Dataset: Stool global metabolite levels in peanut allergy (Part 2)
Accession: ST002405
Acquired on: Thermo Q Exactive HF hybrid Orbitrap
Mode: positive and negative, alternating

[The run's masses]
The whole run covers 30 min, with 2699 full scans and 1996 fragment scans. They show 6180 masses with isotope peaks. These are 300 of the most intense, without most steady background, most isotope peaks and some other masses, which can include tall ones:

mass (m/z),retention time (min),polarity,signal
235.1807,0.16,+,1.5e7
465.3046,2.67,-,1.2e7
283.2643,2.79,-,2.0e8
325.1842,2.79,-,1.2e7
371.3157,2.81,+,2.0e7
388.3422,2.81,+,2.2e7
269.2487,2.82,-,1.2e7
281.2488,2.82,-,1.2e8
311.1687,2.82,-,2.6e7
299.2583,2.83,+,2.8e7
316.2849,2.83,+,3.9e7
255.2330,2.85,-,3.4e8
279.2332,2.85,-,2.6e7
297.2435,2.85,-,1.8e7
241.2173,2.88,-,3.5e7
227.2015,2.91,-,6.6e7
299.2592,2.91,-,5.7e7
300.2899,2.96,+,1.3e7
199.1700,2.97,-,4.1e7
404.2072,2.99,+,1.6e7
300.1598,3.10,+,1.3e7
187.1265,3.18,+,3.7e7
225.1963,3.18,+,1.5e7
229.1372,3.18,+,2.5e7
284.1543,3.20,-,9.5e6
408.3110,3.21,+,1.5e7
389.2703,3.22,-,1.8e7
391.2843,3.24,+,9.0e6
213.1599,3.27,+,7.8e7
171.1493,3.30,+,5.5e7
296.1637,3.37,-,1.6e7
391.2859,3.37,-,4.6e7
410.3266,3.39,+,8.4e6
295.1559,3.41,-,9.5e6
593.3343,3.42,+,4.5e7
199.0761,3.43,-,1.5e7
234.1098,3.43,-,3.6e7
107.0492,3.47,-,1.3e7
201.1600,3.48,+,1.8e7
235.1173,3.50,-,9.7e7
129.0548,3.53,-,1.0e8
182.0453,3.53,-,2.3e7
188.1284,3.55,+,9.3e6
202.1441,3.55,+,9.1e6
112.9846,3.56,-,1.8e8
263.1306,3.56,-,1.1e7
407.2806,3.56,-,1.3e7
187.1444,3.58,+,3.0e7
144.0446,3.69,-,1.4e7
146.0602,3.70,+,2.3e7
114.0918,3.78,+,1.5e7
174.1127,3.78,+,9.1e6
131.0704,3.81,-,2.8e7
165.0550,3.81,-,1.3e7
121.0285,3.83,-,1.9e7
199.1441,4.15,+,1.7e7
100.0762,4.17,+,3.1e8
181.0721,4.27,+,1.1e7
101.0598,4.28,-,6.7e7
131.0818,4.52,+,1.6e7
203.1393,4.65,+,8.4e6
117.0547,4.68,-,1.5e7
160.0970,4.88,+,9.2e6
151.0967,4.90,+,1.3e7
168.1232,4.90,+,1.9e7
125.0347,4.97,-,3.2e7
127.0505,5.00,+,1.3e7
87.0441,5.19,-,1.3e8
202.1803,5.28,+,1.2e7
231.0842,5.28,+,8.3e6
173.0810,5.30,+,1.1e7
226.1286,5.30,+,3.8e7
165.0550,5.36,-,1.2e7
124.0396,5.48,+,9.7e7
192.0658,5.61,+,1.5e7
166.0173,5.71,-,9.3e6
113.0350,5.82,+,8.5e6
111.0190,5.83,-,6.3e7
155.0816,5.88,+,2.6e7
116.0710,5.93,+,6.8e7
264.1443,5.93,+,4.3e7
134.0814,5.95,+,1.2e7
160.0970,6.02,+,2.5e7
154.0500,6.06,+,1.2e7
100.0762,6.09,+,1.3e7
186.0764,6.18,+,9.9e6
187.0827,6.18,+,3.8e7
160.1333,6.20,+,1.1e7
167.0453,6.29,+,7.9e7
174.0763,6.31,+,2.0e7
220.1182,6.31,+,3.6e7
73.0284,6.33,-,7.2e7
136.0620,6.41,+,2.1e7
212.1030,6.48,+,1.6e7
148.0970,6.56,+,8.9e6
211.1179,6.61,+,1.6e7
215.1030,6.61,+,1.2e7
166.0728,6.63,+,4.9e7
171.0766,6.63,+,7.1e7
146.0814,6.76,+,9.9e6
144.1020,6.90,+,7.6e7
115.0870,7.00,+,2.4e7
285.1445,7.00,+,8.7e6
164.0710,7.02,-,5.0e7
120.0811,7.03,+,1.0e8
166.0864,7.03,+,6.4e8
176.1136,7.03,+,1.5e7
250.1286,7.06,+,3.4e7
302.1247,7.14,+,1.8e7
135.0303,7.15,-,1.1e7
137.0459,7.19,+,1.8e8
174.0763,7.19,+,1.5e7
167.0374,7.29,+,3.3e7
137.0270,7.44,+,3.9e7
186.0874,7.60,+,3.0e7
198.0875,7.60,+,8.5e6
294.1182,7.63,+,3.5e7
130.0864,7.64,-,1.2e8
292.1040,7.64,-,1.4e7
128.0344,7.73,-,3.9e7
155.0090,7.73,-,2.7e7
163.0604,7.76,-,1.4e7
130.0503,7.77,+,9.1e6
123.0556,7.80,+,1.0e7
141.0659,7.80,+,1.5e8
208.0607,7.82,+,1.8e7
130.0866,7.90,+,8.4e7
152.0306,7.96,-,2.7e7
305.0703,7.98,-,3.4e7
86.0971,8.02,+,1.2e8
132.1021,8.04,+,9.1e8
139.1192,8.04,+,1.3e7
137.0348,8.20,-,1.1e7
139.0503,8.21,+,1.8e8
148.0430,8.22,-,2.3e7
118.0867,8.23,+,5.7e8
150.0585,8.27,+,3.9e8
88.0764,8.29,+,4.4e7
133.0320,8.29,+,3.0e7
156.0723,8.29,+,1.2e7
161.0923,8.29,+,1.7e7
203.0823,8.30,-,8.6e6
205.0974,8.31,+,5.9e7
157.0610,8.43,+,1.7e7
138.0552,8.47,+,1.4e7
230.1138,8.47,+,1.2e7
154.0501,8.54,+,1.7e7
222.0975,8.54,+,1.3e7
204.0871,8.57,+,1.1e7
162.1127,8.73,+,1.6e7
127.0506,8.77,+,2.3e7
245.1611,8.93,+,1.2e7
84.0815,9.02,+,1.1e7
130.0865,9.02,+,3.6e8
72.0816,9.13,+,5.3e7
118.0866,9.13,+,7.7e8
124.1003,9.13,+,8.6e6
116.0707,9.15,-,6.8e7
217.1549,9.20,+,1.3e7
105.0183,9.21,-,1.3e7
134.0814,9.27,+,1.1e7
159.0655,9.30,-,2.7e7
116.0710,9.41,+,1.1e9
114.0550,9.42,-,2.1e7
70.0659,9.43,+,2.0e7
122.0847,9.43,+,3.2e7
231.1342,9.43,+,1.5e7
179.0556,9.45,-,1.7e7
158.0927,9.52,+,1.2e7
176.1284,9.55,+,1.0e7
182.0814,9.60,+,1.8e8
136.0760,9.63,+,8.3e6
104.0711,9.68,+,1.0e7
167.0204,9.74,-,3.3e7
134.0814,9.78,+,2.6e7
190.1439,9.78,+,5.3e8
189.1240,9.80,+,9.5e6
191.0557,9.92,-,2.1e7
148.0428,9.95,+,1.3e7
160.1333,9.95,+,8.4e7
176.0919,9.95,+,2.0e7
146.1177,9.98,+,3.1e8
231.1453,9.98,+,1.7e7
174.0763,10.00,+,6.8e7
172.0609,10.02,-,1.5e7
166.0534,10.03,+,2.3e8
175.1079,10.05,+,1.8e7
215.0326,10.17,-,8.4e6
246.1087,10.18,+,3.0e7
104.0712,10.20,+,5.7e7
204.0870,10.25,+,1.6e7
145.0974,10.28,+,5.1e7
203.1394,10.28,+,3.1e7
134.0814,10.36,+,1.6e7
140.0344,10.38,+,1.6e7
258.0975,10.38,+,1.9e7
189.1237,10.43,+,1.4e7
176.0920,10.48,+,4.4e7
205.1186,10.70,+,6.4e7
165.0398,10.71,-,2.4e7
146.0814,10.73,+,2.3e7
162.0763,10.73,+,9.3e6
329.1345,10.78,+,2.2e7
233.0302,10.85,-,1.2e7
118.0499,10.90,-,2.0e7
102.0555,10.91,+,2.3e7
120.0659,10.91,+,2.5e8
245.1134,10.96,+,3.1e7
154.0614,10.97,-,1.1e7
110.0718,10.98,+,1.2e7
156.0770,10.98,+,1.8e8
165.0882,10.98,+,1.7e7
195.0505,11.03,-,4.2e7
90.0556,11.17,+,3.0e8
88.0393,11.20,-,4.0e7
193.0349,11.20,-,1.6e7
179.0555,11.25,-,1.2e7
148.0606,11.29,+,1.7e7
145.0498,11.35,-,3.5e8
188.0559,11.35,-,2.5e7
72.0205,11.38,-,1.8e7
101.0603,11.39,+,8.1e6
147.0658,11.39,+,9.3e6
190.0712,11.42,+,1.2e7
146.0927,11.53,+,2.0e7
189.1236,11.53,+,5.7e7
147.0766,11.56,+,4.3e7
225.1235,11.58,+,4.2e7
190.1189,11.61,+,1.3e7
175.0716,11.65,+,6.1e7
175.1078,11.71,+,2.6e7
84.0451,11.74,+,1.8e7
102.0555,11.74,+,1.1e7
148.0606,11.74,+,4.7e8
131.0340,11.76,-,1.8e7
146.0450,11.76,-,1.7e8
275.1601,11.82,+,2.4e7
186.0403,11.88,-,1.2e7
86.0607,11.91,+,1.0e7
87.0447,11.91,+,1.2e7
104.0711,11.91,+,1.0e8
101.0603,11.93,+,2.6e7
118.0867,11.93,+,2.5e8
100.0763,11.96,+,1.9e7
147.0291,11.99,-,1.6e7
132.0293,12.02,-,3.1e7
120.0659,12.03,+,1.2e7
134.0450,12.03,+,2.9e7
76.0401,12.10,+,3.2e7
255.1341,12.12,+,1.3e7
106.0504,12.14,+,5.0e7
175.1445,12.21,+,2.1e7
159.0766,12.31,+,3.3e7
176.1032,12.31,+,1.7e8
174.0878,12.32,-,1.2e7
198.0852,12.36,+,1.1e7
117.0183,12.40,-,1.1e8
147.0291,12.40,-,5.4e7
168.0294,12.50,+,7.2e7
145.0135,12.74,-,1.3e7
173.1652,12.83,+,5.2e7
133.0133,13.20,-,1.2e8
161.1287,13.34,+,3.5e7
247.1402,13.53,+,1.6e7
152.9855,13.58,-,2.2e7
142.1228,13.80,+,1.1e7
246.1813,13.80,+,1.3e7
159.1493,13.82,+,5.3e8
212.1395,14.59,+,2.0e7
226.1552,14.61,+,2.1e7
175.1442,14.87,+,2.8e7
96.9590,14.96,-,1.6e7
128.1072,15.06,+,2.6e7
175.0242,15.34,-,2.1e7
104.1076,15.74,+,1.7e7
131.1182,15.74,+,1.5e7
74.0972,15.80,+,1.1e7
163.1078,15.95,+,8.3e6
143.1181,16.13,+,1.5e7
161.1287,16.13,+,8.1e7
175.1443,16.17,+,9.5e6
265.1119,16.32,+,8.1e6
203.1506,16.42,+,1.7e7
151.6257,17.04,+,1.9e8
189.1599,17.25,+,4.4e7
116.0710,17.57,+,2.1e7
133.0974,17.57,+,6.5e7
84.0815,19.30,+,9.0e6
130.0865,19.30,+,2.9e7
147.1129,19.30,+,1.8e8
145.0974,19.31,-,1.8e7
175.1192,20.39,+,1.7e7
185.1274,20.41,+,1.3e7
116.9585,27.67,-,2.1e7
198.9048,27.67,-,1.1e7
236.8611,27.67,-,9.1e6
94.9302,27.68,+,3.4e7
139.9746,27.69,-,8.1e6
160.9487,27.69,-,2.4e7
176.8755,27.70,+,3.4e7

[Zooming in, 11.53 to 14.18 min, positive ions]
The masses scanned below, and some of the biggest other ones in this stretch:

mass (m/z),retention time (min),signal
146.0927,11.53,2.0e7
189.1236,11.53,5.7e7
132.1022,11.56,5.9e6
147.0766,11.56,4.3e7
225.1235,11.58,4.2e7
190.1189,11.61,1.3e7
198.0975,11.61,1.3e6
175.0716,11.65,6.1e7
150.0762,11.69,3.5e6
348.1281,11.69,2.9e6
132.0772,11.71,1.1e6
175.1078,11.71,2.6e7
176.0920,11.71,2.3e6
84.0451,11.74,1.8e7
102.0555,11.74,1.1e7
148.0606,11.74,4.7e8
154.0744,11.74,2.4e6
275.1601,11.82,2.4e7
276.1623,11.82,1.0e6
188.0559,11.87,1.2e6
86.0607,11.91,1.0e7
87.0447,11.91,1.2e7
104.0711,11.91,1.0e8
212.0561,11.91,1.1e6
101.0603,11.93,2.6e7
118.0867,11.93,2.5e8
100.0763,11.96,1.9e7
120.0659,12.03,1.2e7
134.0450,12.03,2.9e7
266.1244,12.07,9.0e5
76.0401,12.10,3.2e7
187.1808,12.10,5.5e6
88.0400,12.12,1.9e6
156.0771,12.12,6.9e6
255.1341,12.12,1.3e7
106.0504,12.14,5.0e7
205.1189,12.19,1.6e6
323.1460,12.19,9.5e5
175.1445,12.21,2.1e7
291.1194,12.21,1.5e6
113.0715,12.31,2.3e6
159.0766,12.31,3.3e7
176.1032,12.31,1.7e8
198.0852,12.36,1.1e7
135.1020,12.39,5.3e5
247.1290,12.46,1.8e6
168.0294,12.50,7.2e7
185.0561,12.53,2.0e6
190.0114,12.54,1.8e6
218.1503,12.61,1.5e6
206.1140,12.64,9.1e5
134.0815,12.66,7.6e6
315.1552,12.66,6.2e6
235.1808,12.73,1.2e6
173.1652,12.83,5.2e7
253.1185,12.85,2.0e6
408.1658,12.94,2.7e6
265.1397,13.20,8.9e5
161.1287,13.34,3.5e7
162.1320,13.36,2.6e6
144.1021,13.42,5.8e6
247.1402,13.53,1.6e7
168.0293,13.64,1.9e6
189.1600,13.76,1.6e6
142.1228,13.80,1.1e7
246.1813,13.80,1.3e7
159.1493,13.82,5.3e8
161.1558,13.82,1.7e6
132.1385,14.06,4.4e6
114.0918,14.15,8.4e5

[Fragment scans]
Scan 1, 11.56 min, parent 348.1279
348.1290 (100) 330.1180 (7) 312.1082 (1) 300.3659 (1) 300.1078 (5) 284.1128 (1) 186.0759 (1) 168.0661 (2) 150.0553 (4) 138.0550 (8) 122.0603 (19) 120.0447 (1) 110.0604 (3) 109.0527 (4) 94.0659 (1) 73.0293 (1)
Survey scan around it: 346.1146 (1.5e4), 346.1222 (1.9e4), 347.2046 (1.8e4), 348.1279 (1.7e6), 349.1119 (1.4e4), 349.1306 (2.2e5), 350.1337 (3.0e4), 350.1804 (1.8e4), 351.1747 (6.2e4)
Ion formula probably C14H22NO9+.
Annotated peaks:
  348.1290 = precursor
  330.1180 = C14H20NO8+ (loss of H2O)
  312.1082 = C14H18NO7+ (loss of 2 H2O)
  300.1078 = C13H18NO7+ (loss of CH4O2)
  284.1128 = C13H18NO6+ (loss of CH2O2 + H2O)
  186.0759 = C8H12NO4+
  168.0661 = C8H10NO3+
  150.0553 = C8H8NO2+
  138.0550 = C7H8NO2+
  122.0603 = C7H8NO+
  120.0447 = C7H6NO+
  110.0604 = C6H8NO+
  109.0527 = C6H7NO+•
  94.0659 = C6H8N+
Ranked candidates for C14H21NO9 [M+H]+:
  OCC(O)C(O)c1ccc(OC2OC(CO)C(O)C(O)C2O)cn1 (in silico) (0.10)
  something else (0.90)

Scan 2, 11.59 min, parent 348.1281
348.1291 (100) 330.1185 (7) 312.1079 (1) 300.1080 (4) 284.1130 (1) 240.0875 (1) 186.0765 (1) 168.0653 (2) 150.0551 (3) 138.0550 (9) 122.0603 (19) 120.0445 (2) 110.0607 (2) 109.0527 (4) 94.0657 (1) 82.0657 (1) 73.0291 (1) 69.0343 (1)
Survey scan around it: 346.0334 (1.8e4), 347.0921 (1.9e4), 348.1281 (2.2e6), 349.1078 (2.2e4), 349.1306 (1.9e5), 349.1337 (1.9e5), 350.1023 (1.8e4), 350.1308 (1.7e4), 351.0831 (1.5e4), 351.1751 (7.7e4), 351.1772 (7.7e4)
Ion formula probably C14H22NO9+.
Annotated peaks:
  348.1291 = precursor
  330.1185 = C14H20NO8+ (loss of H2O)
  312.1079 = C14H18NO7+ (loss of 2 H2O)
  300.1080 = C13H18NO7+ (loss of CH4O2)
  284.1130 = C13H18NO6+ (loss of CH2O2 + H2O)
  186.0765 = C8H12NO4+
  168.0653 = C8H10NO3+
  150.0551 = C8H8NO2+
  138.0550 = C7H8NO2+
  122.0603 = C7H8NO+
  120.0445 = C7H6NO+
  110.0607 = C6H8NO+
  109.0527 = C6H7NO+•
  94.0657 = C6H8N+
  73.0291 = C3H5O2+
Ranked candidates for C14H21NO9 [M+H]+:
  OCC(O)C(O)c1ccc(OC2OC(CO)C(O)C(O)C2O)cn1 (in silico) (0.10)
  something else (0.90)

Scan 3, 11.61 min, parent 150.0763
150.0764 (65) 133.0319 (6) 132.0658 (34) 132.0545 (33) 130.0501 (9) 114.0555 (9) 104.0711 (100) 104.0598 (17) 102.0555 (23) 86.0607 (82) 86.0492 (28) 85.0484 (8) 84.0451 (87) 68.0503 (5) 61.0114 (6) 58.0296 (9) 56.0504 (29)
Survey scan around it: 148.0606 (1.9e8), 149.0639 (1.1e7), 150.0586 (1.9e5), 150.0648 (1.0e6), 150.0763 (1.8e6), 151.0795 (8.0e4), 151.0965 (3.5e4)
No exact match. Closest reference: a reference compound, CC(O)CNC(C)C(=O)O ([M+H]+ 148.0968), shifted by +1.9793 (+O -CH2). That gives C5H11NO4 ([M+H]+). The formula is firmer than the structure.
Annotated peaks:
  150.0764 = precursor
  132.0658 = C5H10NO3+ (loss of H2O)
  104.0711 = C4H10NO2+ (loss of CH2O2)
  102.0555 = C4H8NO2+ (loss of CH4O2)
  86.0607 = C4H8NO+ (loss of CH2O2 + H2O)
  84.0451 = C4H6NO+

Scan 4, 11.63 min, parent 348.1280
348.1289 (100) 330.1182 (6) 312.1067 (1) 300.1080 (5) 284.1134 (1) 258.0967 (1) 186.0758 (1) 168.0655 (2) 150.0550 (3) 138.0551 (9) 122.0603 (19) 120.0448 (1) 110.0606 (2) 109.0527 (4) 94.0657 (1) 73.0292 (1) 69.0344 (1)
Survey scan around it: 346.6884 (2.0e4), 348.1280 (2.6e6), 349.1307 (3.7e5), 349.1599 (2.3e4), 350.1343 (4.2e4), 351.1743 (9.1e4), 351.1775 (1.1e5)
Ion formula probably C14H22NO9+.
Annotated peaks:
  348.1289 = precursor
  330.1182 = C14H20NO8+ (loss of H2O)
  312.1067 = C14H18NO7+ (loss of 2 H2O)
  300.1080 = C13H18NO7+ (loss of CH4O2)
  284.1134 = C13H18NO6+ (loss of CH2O2 + H2O)
  258.0967 = C11H16NO6+ (loss of C3H6O3)
  168.0655 = C8H10NO3+
  150.0550 = C8H8NO2+
  138.0551 = C7H8NO2+
  122.0603 = C7H8NO+
  120.0448 = C7H6NO+
  110.0606 = C6H8NO+
  109.0527 = C6H7NO+•
  94.0657 = C6H8N+
  73.0292 = C3H5O2+
Ranked candidates for C14H21NO9 [M+H]+:
  OCC(O)C(O)c1ccc(OC2OC(CO)C(O)C(O)C2O)cn1 (in silico) (0.10)
  something else (0.90)

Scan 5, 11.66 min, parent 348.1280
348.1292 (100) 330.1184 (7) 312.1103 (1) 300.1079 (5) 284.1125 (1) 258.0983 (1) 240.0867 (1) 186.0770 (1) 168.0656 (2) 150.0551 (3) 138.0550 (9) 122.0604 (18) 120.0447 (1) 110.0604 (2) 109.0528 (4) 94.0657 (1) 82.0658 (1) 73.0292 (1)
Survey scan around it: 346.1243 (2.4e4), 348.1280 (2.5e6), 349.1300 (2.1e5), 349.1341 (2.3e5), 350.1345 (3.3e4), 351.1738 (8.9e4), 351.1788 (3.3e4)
Ion formula probably C14H22NO9+.
Annotated peaks:
  348.1292 = precursor
  330.1184 = C14H20NO8+ (loss of H2O)
  312.1103 = C14H18NO7+ (loss of 2 H2O)
  300.1079 = C13H18NO7+ (loss of CH4O2)
  284.1125 = C13H18NO6+ (loss of CH2O2 + H2O)
  186.0770 = C8H12NO4+
  168.0656 = C8H10NO3+
  150.0551 = C8H8NO2+
  138.0550 = C7H8NO2+
  122.0604 = C7H8NO+
  120.0447 = C7H6NO+
  110.0604 = C6H8NO+
  109.0528 = C6H7NO+•
  94.0657 = C6H8N+
  73.0292 = C3H5O2+
Ranked candidates for C14H21NO9 [M+H]+:
  OCC(O)C(O)c1ccc(OC2OC(CO)C(O)C(O)C2O)cn1 (in silico) (0.10)
  something else (0.90)

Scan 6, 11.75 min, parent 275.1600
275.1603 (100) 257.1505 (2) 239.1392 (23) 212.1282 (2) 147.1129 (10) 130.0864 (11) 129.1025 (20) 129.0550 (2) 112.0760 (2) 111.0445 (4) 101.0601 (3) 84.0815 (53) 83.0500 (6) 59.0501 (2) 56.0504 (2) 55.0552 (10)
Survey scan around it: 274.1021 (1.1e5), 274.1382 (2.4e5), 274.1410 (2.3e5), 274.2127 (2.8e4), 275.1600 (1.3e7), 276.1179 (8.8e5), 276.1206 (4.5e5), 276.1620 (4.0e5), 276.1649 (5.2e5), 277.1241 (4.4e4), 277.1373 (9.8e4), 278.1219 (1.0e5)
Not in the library, but it fragments like Lys-C4:0 (CCCC(=O)NC(CCCCN)C(=O)O) offset by +58.0055 = +C2H2O2. Formula C12H22N2O5, [M+H]+. Treat the relationship as a lead only.
Annotated peaks:
  275.1603 = precursor
  257.1505 = C12H21N2O4+ (loss of H2O)
  239.1392 = C12H19N2O3+ (loss of 2 H2O)
  212.1282 = C11H18NO3+ (loss of CH5NO2)
  147.1129 = C6H15N2O2+
  130.0864 = C6H12NO2+
  129.1025 = C6H13N2O+
  129.0550 = C6H9O3+
  112.0760 = C6H10NO+
  84.0815 = C5H10N+
  56.0504 = C3H6N+

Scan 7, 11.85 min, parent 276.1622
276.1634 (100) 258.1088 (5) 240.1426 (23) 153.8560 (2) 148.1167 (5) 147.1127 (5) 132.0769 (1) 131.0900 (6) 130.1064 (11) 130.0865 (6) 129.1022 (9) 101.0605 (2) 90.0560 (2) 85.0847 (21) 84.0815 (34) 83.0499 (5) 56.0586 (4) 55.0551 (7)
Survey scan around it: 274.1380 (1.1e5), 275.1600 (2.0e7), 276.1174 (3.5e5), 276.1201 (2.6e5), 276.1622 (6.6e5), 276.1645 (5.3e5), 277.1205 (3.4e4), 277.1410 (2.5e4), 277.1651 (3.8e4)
Ion formula probably C12H23N2O5+. What was isolated is the M+1 isotope of that ion. The spectrum may be mixed.

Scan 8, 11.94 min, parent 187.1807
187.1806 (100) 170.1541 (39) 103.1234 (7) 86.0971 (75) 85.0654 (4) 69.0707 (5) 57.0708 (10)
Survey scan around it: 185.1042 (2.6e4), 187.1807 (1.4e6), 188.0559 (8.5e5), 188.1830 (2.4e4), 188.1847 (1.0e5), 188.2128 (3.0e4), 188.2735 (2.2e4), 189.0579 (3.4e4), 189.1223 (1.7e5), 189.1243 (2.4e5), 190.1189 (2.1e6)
Likely formula C10H22N2O ([M+H]+, ion C10H23N2O+).
Annotated peaks:
  187.1806 = precursor
  170.1541 = C10H20NO+ (loss of NH3)
  103.1234 = C5H15N2+ (loss of C5H8O)
  86.0971 = C5H12N+
  85.0654 = C5H9O+
  69.0707 = C5H9+
  57.0708 = C4H9+
Ranked candidates for C10H22N2O [M+H]+:
  C5:0 Cadaverine, CCCCC(=O)NCCCCCN (in silico) (0.06)
  N-(5-aminopentyl)-3-methylbutanamide, CC(C)CC(=O)NCCCCCN (in silico) (0.05)
  something else (0.89)

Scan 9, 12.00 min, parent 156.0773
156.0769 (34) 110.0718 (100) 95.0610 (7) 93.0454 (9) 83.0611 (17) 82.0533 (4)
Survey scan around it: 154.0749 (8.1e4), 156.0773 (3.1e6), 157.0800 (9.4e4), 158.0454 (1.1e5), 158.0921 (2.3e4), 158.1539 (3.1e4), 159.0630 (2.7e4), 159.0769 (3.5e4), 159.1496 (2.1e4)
Putatively histidine (C6H9N3O2, [M+H]+): NC(Cc1cnc[nH]1)C(=O)O.
Annotated peaks:
  156.0769 = precursor
  110.0718 = C5H8N3+ histidine immonium
  95.0610 = C5H7N2+ (loss of CH3NO2)
  93.0454 = C5H5N2+ (loss of CH5NO2)
  83.0611 = C4H7N2+ (loss of C2H3NO2)

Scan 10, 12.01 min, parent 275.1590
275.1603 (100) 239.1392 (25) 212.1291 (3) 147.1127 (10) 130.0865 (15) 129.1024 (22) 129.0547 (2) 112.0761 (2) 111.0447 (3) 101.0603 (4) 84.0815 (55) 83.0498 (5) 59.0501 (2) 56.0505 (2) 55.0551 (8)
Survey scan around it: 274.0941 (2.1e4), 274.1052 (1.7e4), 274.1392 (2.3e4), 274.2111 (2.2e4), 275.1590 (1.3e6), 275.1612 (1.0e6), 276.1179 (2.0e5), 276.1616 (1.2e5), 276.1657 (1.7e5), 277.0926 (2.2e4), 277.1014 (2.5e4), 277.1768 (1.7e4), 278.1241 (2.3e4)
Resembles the [M+H]+ spectrum of C4:0 N-Acyl Lysine (CCCC(=O)NCCCCC(N)C(=O)O, m/z 217.1547); the precursor differs by +C2H2O2. Likely C12H22N2O5, observed as [M+H]+. Treat the relationship as a lead only.
Annotated peaks:
  275.1603 = precursor
  239.1392 = C12H19N2O3+ (loss of 2 H2O)
  212.1291 = C11H18NO3+ (loss of CH5NO2)
  147.1127 = C6H15N2O2+
  130.0865 = C6H12NO2+
  129.1024 = C6H13N2O+
  129.0547 = C6H9O3+
  112.0761 = C6H10NO+
  101.0603 = C5H9O2+
  84.0815 = C5H10N+
  56.0505 = C3H6N+
  55.0551 = C4H7+

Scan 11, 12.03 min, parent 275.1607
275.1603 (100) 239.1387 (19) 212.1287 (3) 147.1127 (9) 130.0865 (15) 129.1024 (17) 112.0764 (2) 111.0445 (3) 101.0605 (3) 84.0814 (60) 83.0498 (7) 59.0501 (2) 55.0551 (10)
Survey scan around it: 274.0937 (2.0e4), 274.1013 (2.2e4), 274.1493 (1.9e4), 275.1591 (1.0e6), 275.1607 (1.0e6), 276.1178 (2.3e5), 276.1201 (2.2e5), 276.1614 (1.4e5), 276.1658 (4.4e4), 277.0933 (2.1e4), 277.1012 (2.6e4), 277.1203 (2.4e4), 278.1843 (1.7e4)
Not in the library, but it fragments like C4:0 N-Acyl Lysine (CCCC(=O)NCCCCC(N)C(=O)O) offset by +58.0055 = +C2H2O2. Likely C12H22N2O5, observed as [M+H]+. The formula is firmer than the structure.
Annotated peaks:
  275.1603 = precursor
  239.1387 = C12H19N2O3+ (loss of 2 H2O)
  212.1287 = C11H18NO3+ (loss of CH5NO2)
  147.1127 = C6H15N2O2+
  130.0865 = C6H12NO2+
  129.1024 = C6H13N2O+
  112.0764 = C6H10NO+
  101.0605 = C5H9O2+
  84.0814 = C5H10N+

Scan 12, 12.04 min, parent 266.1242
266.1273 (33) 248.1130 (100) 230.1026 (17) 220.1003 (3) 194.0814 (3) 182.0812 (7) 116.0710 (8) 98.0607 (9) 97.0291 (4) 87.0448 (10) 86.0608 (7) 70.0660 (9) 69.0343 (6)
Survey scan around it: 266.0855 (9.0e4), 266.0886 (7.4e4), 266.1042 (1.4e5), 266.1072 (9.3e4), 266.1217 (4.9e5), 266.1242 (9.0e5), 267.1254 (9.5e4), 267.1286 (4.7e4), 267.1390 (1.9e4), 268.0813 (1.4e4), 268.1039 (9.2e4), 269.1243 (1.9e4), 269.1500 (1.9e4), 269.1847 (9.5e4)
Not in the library, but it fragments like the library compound (O=CC(NCC(O)CO)C(O)C(O)C(O)CO) offset by +12.0000 = +C. That gives C10H19NO7 ([M+H]+). The link is tentative.
Annotated peaks:
  248.1130 = C10H18NO6+ (loss of H2O)
  230.1026 = C10H16NO5+ (loss of 2 H2O)
  194.0814 = C10H12NO3+
  182.0812 = C9H12NO3+
  116.0710 = C5H10NO2+
  98.0607 = C5H8NO+
  97.0291 = C5H5O2+
  86.0608 = C4H8NO+

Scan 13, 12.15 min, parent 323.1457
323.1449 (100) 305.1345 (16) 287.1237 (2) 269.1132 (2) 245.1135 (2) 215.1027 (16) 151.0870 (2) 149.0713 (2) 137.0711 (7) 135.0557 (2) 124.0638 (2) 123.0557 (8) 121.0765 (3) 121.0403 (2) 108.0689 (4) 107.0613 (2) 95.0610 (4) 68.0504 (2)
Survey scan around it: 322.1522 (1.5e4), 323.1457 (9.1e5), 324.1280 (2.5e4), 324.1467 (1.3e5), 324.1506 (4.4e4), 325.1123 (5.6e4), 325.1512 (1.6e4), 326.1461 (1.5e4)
Likely formula C12H22N2O8 ([M+H]+, ion C12H23N2O8+).
Annotated peaks:
  323.1449 = precursor
  305.1345 = C12H21N2O7+ (loss of H2O)
  287.1237 = C12H19N2O6+ (loss of 2 H2O)
  269.1132 = C12H17N2O5+ (loss of 3 H2O)
  245.1135 = C10H17N2O5+ (loss of C2H6O3)
  215.1027 = C9H15N2O4+
  151.0870 = C8H11N2O+
  149.0713 = C8H9N2O+
  137.0711 = C7H9N2O+
  135.0557 = C7H7N2O+
  124.0638 = C6H8N2O+•
  123.0557 = C6H7N2O+
  121.0765 = C7H9N2+
  121.0403 = C6H5N2O+
  108.0689 = C6H8N2+•
  107.0613 = C6H7N2+
  95.0610 = C5H7N2+
  68.0504 = C4H6N+

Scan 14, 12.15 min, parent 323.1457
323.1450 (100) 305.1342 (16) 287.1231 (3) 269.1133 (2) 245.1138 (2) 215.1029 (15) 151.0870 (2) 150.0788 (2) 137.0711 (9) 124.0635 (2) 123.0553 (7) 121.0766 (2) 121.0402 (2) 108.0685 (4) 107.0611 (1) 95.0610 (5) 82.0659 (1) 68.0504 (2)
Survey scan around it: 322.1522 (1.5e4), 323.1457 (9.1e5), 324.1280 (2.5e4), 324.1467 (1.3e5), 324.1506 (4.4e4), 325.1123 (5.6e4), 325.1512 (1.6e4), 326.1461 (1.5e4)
Likely formula C12H22N2O8 ([M+H]+, ion C12H23N2O8+).
Annotated peaks:
  323.1450 = precursor
  305.1342 = C12H21N2O7+ (loss of H2O)
  287.1231 = C12H19N2O6+ (loss of 2 H2O)
  269.1133 = C12H17N2O5+ (loss of 3 H2O)
  245.1138 = C10H17N2O5+ (loss of C2H6O3)
  215.1029 = C9H15N2O4+
  151.0870 = C8H11N2O+
  150.0788 = C8H10N2O+•
  137.0711 = C7H9N2O+
  124.0635 = C6H8N2O+•
  123.0553 = C6H7N2O+
  121.0766 = C7H9N2+
  121.0402 = C6H5N2O+
  108.0685 = C6H8N2+•
  107.0611 = C6H7N2+
  95.0610 = C5H7N2+
  82.0659 = C5H8N+
  68.0504 = C4H6N+

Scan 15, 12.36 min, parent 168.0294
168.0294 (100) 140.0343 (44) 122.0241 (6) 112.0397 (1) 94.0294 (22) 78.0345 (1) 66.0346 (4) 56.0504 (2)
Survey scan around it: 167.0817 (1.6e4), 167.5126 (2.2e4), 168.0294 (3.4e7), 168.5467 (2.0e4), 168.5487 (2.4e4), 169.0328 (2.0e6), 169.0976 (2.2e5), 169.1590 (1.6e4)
[M+H]+, C7H5NO4, O=C(O)c1cccc(C(=O)O)n1, 2,6-Pyridinedicarboxylic acid [level 2].
Annotated peaks:
  168.0294 = precursor
  140.0343 = C6H6NO3+ (loss of CO)
  122.0241 = C6H4NO2+ (loss of CH2O2)
  112.0397 = C5H6NO2+ (loss of C2O2)
  94.0294 = C5H4NO+ (loss of C2H2O3)
  78.0345 = C5H4N+ (loss of C2H2O4)
  66.0346 = C4H4N+

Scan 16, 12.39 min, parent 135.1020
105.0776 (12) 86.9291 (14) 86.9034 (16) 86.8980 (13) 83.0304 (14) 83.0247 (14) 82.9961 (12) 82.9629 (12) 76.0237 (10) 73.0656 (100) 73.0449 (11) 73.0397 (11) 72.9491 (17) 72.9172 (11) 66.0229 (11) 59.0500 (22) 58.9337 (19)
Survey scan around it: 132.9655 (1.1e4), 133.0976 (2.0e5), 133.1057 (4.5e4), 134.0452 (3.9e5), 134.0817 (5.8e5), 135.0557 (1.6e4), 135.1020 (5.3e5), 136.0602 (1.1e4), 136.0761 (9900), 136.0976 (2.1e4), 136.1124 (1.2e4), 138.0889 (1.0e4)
Likely formula C6H14O3 ([M+H]+, ion C6H15O3+). Much of the strong signal is not assigned to this ion.

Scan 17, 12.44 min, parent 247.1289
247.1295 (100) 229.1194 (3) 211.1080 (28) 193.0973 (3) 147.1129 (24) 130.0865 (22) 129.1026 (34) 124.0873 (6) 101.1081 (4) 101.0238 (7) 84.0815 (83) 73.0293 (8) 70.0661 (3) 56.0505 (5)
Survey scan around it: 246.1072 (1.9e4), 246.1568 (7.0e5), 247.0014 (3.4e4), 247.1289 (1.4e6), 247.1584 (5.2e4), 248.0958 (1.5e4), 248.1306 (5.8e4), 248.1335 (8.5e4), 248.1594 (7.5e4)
[M+H]+ of C10H18N2O5, probably 6-amino-2-(3-carboxypropanoylamino)hexanoic acid, NCCCCC(NC(=O)CCC(=O)O)C(=O)O.
Annotated peaks:
  247.1295 = precursor
  211.1080 = C10H15N2O3+ (loss of 2 H2O)
  147.1129 = C6H15N2O2+
  130.0865 = C6H12NO2+
  129.1026 = C6H13N2O+
  101.1081 = C5H13N2+
  101.0238 = C4H5O3+
  84.0815 = C5H10N+
  73.0293 = C3H5O2+
  56.0505 = C3H6N+
Ranked candidates for C10H18N2O5 [M+H]+:
  6-amino-2-(3-carboxypropanoylamino)hexanoic acid, NCCCCC(NC(=O)CCC(=O)O)C(=O)O (0.70)
  something else (0.30)

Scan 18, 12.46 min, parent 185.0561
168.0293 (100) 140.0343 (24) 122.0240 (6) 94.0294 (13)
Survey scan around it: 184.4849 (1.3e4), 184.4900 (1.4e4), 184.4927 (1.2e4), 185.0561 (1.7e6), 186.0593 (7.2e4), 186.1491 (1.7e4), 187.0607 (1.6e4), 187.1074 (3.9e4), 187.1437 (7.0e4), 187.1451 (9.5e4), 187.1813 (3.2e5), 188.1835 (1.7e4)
Elutes with scan 15, and the two masses fit one molecule, C7H5NO4, as [M+H]+ there and [M+NH4]+ here. So this ion is probably C7H9N2O4+.
Annotated peaks:
  168.0293 = C7H6NO4+ (loss of NH3)
  140.0343 = C6H6NO3+ (loss of CH3NO)
  122.0240 = C6H4NO2+ (loss of CH5NO2)
  94.0294 = C5H4NO+ (loss of C2H5NO3)

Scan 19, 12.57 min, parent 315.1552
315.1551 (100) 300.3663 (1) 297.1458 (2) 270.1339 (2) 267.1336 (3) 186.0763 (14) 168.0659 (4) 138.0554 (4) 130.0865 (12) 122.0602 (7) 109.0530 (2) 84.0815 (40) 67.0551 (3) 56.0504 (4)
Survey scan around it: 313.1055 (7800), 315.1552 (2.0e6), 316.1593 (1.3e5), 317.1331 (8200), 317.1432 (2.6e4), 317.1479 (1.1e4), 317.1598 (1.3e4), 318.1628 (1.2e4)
Composition C14H23N2O6+; not identified further.
Annotated peaks:
  315.1551 = precursor
  297.1458 = C14H21N2O5+ (loss of H2O)
  270.1339 = C13H20NO5+ (loss of CH3NO)
  267.1336 = C13H19N2O4+ (loss of CH4O2)
  186.0763 = C8H12NO4+
  168.0659 = C8H10NO3+
  138.0554 = C7H8NO2+
  130.0865 = C6H12NO2+
  122.0602 = C7H8NO+
  84.0815 = C5H10N+
  67.0551 = C5H7+
  56.0504 = C3H6N+

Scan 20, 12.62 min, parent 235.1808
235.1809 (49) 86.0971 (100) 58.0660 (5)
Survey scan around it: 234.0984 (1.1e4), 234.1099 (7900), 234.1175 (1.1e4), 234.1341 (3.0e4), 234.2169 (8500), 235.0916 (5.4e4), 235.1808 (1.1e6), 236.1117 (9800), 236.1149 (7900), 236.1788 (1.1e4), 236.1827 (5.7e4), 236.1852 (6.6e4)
Likely formula C14H22N2O ([M+H]+, ion C14H23N2O+).
Annotated peaks:
  235.1809 = precursor
  86.0971 = C5H12N+
  58.0660 = C3H8N+

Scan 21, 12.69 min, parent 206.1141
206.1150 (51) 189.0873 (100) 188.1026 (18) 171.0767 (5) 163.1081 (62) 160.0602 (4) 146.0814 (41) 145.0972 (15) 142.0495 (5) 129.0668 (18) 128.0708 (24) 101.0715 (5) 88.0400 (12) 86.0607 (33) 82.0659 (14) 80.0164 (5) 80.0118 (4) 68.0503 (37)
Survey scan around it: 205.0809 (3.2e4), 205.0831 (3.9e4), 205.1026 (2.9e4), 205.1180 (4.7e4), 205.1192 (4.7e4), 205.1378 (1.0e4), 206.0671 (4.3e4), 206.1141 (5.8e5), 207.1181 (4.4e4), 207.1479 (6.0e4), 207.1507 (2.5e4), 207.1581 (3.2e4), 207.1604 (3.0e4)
Likely formula C7H15N3O4 ([M+H]+, ion C7H16N3O4+).
Annotated peaks:
  206.1150 = precursor
  189.0873 = C7H13N2O4+ (loss of NH3)
  188.1026 = C7H14N3O3+ (loss of H2O)
  171.0767 = C7H11N2O3+ (loss of H2O + NH3)
  163.1081 = C6H15N2O3+ (loss of HNCO)
  160.0602 = C6H10NO4+ (loss of CH6N2)
  146.0814 = C6H12NO3+ (loss of CH4N2O)
  145.0972 = C6H13N2O2+ (loss of CH3NO2)
  142.0495 = C6H8NO3+
  129.0668 = C5H9N2O2+ (loss of C2H7NO2)
  128.0708 = C6H10NO2+ (loss of CH6N2O2)
  101.0715 = C4H9N2O+
  88.0400 = C3H6NO2+
  86.0607 = C4H8NO+
  82.0659 = C5H8N+
  68.0503 = C4H6N+
Ranked candidates for C7H15N3O4 [M+H]+:
  NC(=O)NCC(O)CC(N)CC(=O)O (in silico) (0.14)
  something else (0.86)

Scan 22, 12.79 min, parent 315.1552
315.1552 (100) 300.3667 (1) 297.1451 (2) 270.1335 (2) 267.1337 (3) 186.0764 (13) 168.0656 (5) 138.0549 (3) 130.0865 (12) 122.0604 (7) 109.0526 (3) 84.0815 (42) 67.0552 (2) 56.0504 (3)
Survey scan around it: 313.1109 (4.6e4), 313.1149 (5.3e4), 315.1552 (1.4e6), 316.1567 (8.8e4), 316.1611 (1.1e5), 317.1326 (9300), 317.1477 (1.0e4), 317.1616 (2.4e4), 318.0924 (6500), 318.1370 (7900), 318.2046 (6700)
Composition C14H23N2O6+; not identified further.
Annotated peaks:
  315.1552 = precursor
  297.1451 = C14H21N2O5+ (loss of H2O)
  267.1337 = C13H19N2O4+ (loss of CH4O2)
  186.0764 = C8H12NO4+
  168.0656 = C8H10NO3+
  138.0549 = C7H8NO2+
  130.0865 = C6H12NO2+
  122.0604 = C7H8NO+
  84.0815 = C5H10N+
  67.0552 = C5H7+
  56.0504 = C3H6N+

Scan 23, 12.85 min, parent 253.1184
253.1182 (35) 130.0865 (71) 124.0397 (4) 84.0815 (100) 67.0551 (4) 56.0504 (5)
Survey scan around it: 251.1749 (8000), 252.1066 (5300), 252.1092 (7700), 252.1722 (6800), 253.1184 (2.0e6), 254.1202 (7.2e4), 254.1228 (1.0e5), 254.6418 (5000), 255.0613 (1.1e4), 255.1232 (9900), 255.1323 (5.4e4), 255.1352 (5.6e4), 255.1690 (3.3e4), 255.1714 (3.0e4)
Composition C12H17N2O4+; not identified further.
Annotated peaks:
  253.1182 = precursor
  130.0865 = C6H12NO2+
  124.0397 = C6H6NO2+
  84.0815 = C5H10N+
  56.0504 = C3H6N+
Ranked candidates for C12H16N2O4 [M+H]+:
  NC(CCCC[n+]1cccc(C(=O)[O-])c1)C(=O)O (in silico) (0.17)
  NC(CCCCNC1=CC(=O)C(=O)C=C1)C(=O)O (in silico) (0.04)
  something else (0.79)

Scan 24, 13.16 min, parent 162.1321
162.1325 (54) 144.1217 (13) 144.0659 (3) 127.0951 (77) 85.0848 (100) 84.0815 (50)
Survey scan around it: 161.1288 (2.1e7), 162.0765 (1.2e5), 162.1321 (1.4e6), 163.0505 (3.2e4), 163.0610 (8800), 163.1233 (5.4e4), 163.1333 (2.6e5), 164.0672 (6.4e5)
Composition C7H17N2O2+; not identified further. What was isolated is the M+1 isotope of that ion.

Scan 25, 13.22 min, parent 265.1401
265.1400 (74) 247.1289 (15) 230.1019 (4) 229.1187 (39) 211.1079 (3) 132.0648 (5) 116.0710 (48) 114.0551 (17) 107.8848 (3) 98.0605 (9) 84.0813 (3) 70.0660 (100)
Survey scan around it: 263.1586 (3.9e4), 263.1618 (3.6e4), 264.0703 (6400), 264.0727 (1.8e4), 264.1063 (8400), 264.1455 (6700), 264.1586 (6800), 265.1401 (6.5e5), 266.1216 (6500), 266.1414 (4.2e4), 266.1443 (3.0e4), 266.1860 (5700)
Likely formula C10H20N2O6 ([M+H]+, ion C10H21N2O6+).
Annotated peaks:
  265.1400 = precursor
  247.1289 = C10H19N2O5+ (loss of H2O)
  229.1187 = C10H17N2O4+ (loss of 2 H2O)
  132.0648 = C5H10NO3+
  116.0710 = C5H10NO2+
  114.0551 = C5H8NO2+
  98.0605 = C5H8NO+
  70.0660 = C4H8N+

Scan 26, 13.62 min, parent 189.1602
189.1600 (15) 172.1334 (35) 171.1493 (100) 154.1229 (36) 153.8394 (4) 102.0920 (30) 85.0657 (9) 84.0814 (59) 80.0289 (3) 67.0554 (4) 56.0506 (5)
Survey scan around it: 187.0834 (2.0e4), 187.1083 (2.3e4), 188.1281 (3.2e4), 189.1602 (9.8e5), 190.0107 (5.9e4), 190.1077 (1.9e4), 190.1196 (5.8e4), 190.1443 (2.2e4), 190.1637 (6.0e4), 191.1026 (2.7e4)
Composition C9H21N2O2+; not identified further.
Annotated peaks:
  189.1600 = precursor
  172.1334 = C9H18NO2+ (loss of NH3)
  171.1493 = C9H19N2O+ (loss of H2O)
  154.1229 = C9H16NO+ (loss of H2O + NH3)
  102.0920 = C5H12NO+ (loss of C4H9NO)
  85.0657 = C5H9O+
  84.0814 = C5H10N+
  56.0506 = C3H6N+

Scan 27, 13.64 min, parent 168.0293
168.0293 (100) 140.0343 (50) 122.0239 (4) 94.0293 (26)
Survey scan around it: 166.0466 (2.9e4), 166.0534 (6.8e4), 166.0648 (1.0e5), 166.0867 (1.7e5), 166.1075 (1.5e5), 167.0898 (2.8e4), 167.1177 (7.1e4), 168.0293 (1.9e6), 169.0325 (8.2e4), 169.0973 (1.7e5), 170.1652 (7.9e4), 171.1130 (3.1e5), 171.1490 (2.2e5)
Tentatively 2,6-Pyridinedicarboxylic acid, O=C(O)c1cccc(C(=O)O)n1 or a related isomer (C7H5NO4, [M+H]+).
Annotated peaks:
  168.0293 = precursor
  140.0343 = C6H6NO3+ (loss of CO)
  122.0239 = C6H4NO2+ (loss of CH2O2)
  94.0293 = C5H4NO+ (loss of C2H2O3)
Ranked candidates for C7H5NO4 [M+H]+:
  2,6-Pyridinedicarboxylic acid, O=C(O)c1cccc(C(=O)O)n1 (0.25)
  6-formyl-5-hydroxypyridine-2-carboxylic acid, O=Cc1nc(C(=O)O)ccc1O (0.05)
  6-formyl-4-oxo-1H-pyridine-2-carboxylic acid, O=Cc1cc(=O)cc(C(=O)O)[nH]1 (0.03)
  something else (0.67)

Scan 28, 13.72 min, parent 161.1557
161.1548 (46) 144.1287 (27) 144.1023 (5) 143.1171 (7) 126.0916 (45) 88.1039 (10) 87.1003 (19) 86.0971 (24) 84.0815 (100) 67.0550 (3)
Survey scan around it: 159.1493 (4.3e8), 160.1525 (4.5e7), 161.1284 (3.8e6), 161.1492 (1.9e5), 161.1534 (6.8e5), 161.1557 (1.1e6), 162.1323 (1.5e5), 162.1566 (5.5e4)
[M+H]+ of C8H18N2O, probably C3:0 Cadaverine, CCC(=O)NCCCCCN. What was isolated is the M+2 isotope of that ion. The spectrum may be mixed.

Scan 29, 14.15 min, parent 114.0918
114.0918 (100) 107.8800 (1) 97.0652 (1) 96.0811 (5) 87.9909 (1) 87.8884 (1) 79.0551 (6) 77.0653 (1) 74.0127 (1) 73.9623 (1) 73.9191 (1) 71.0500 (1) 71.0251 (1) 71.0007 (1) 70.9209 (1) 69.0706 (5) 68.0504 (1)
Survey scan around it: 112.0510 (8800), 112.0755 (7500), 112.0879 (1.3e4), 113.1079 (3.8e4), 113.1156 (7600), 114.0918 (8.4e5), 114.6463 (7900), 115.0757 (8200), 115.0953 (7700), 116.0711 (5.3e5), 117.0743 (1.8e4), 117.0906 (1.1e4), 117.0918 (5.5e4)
Likely formula C6H11NO ([M+H]+, ion C6H12NO+).
Annotated peaks:
  114.0918 = precursor
  97.0652 = C6H9O+ (loss of NH3)
  96.0811 = C6H10N+ (loss of H2O)
  79.0551 = C6H7+ (loss of H2O + NH3)
  71.0500 = C4H7O+ (loss of C2H5N)
  69.0706 = C5H9+ (loss of CH3NO)
  68.0504 = C4H6N+ (loss of C2H6O)
Ranked candidates for C6H11NO [M+H]+:
  Caprolactam, OC1=NCCCCC1 (0.34)
  something else (0.66)

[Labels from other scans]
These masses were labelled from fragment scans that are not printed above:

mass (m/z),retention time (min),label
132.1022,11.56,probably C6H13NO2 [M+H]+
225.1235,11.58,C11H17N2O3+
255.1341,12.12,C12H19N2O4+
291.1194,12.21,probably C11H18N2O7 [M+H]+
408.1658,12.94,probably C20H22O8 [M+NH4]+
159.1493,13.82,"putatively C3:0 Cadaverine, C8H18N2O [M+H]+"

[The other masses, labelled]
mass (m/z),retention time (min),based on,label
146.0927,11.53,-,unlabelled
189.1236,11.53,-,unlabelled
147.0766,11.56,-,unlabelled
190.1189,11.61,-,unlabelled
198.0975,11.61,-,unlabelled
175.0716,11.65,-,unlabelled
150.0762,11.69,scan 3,probably C5H11NO4 [M+H]+
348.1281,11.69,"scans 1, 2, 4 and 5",tentatively C14H22NO9+
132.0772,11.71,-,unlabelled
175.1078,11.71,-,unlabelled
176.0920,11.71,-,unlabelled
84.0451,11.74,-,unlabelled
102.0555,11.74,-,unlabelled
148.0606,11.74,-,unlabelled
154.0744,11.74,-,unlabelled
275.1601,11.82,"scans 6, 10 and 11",probably C12H22N2O5 [M+H]+
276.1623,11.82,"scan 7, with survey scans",probably an isotope peak of 275.1601
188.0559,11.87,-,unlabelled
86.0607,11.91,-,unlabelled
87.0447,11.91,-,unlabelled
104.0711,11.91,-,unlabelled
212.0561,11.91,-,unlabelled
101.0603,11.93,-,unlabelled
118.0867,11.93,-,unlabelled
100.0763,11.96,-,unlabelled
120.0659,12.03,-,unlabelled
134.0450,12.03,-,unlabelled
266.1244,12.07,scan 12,probably C10H19NO7 [M+H]+
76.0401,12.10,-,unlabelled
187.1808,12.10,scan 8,probably C10H22N2O [M+H]+
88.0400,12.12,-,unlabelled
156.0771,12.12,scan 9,"putatively histidine, C6H9N3O2 [M+H]+"
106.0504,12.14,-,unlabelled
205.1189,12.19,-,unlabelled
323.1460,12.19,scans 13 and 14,probably C12H22N2O8 [M+H]+
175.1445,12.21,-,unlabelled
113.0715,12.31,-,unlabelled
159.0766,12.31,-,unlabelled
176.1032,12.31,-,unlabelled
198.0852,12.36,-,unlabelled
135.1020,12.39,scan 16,probably C6H14O3 [M+H]+ (the spectrum may be mixed)
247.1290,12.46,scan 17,"likely 6-amino-2-(3-carboxypropanoylamino)hexanoic acid, C10H18N2O5 [M+H]+"
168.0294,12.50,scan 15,"putatively 2,6-Pyridinedicarboxylic acid, C7H5NO4 [M+H]+"
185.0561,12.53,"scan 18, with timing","probably [M+NH4]+ of the molecule that gives 168.0294 (putatively 2,6-Pyridinedicarboxylic acid)"
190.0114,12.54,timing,"probably [M+Na]+ of the molecule that gives 168.0294 (putatively 2,6-Pyridinedicarboxylic acid)"
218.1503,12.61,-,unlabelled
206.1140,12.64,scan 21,probably C7H15N3O4 [M+H]+
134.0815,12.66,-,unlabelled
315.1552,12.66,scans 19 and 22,C14H23N2O6+
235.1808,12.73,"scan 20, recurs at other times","probably C14H22N2O [M+H]+ (perhaps background, or a peak's tail)"
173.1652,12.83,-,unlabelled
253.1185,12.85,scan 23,C12H17N2O4+
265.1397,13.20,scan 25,probably C10H20N2O6 [M+H]+
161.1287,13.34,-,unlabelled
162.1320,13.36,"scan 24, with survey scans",probably an isotope peak of 161.1287
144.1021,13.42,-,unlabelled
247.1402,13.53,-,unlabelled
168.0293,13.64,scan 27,"tentatively 2,6-Pyridinedicarboxylic acid or an isomer, C7H5NO4 [M+H]+"
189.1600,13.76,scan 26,C9H21N2O2+
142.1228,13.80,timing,probably [M+H-NH3]+ of the molecule that gives 159.1493 (putatively C3:0 Cadaverine)
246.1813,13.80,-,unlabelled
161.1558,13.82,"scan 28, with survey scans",probably an isotope peak of 159.1493
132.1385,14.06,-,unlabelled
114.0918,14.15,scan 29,probably C6H11NO [M+H]+

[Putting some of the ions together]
- At 12.50 min, 3 masses probably come from one molecule, putatively 2,6-Pyridinedicarboxylic acid (C7H5NO4): 168.0294 [M+H]+, 190.0114 [M+Na]+ and 185.0561 [M+NH4]+.
- At 13.82 min, 2 masses probably come from one molecule, putatively C3:0 Cadaverine (C8H18N2O): 159.1493 [M+H]+ and 142.1228 [M+H-NH3]+.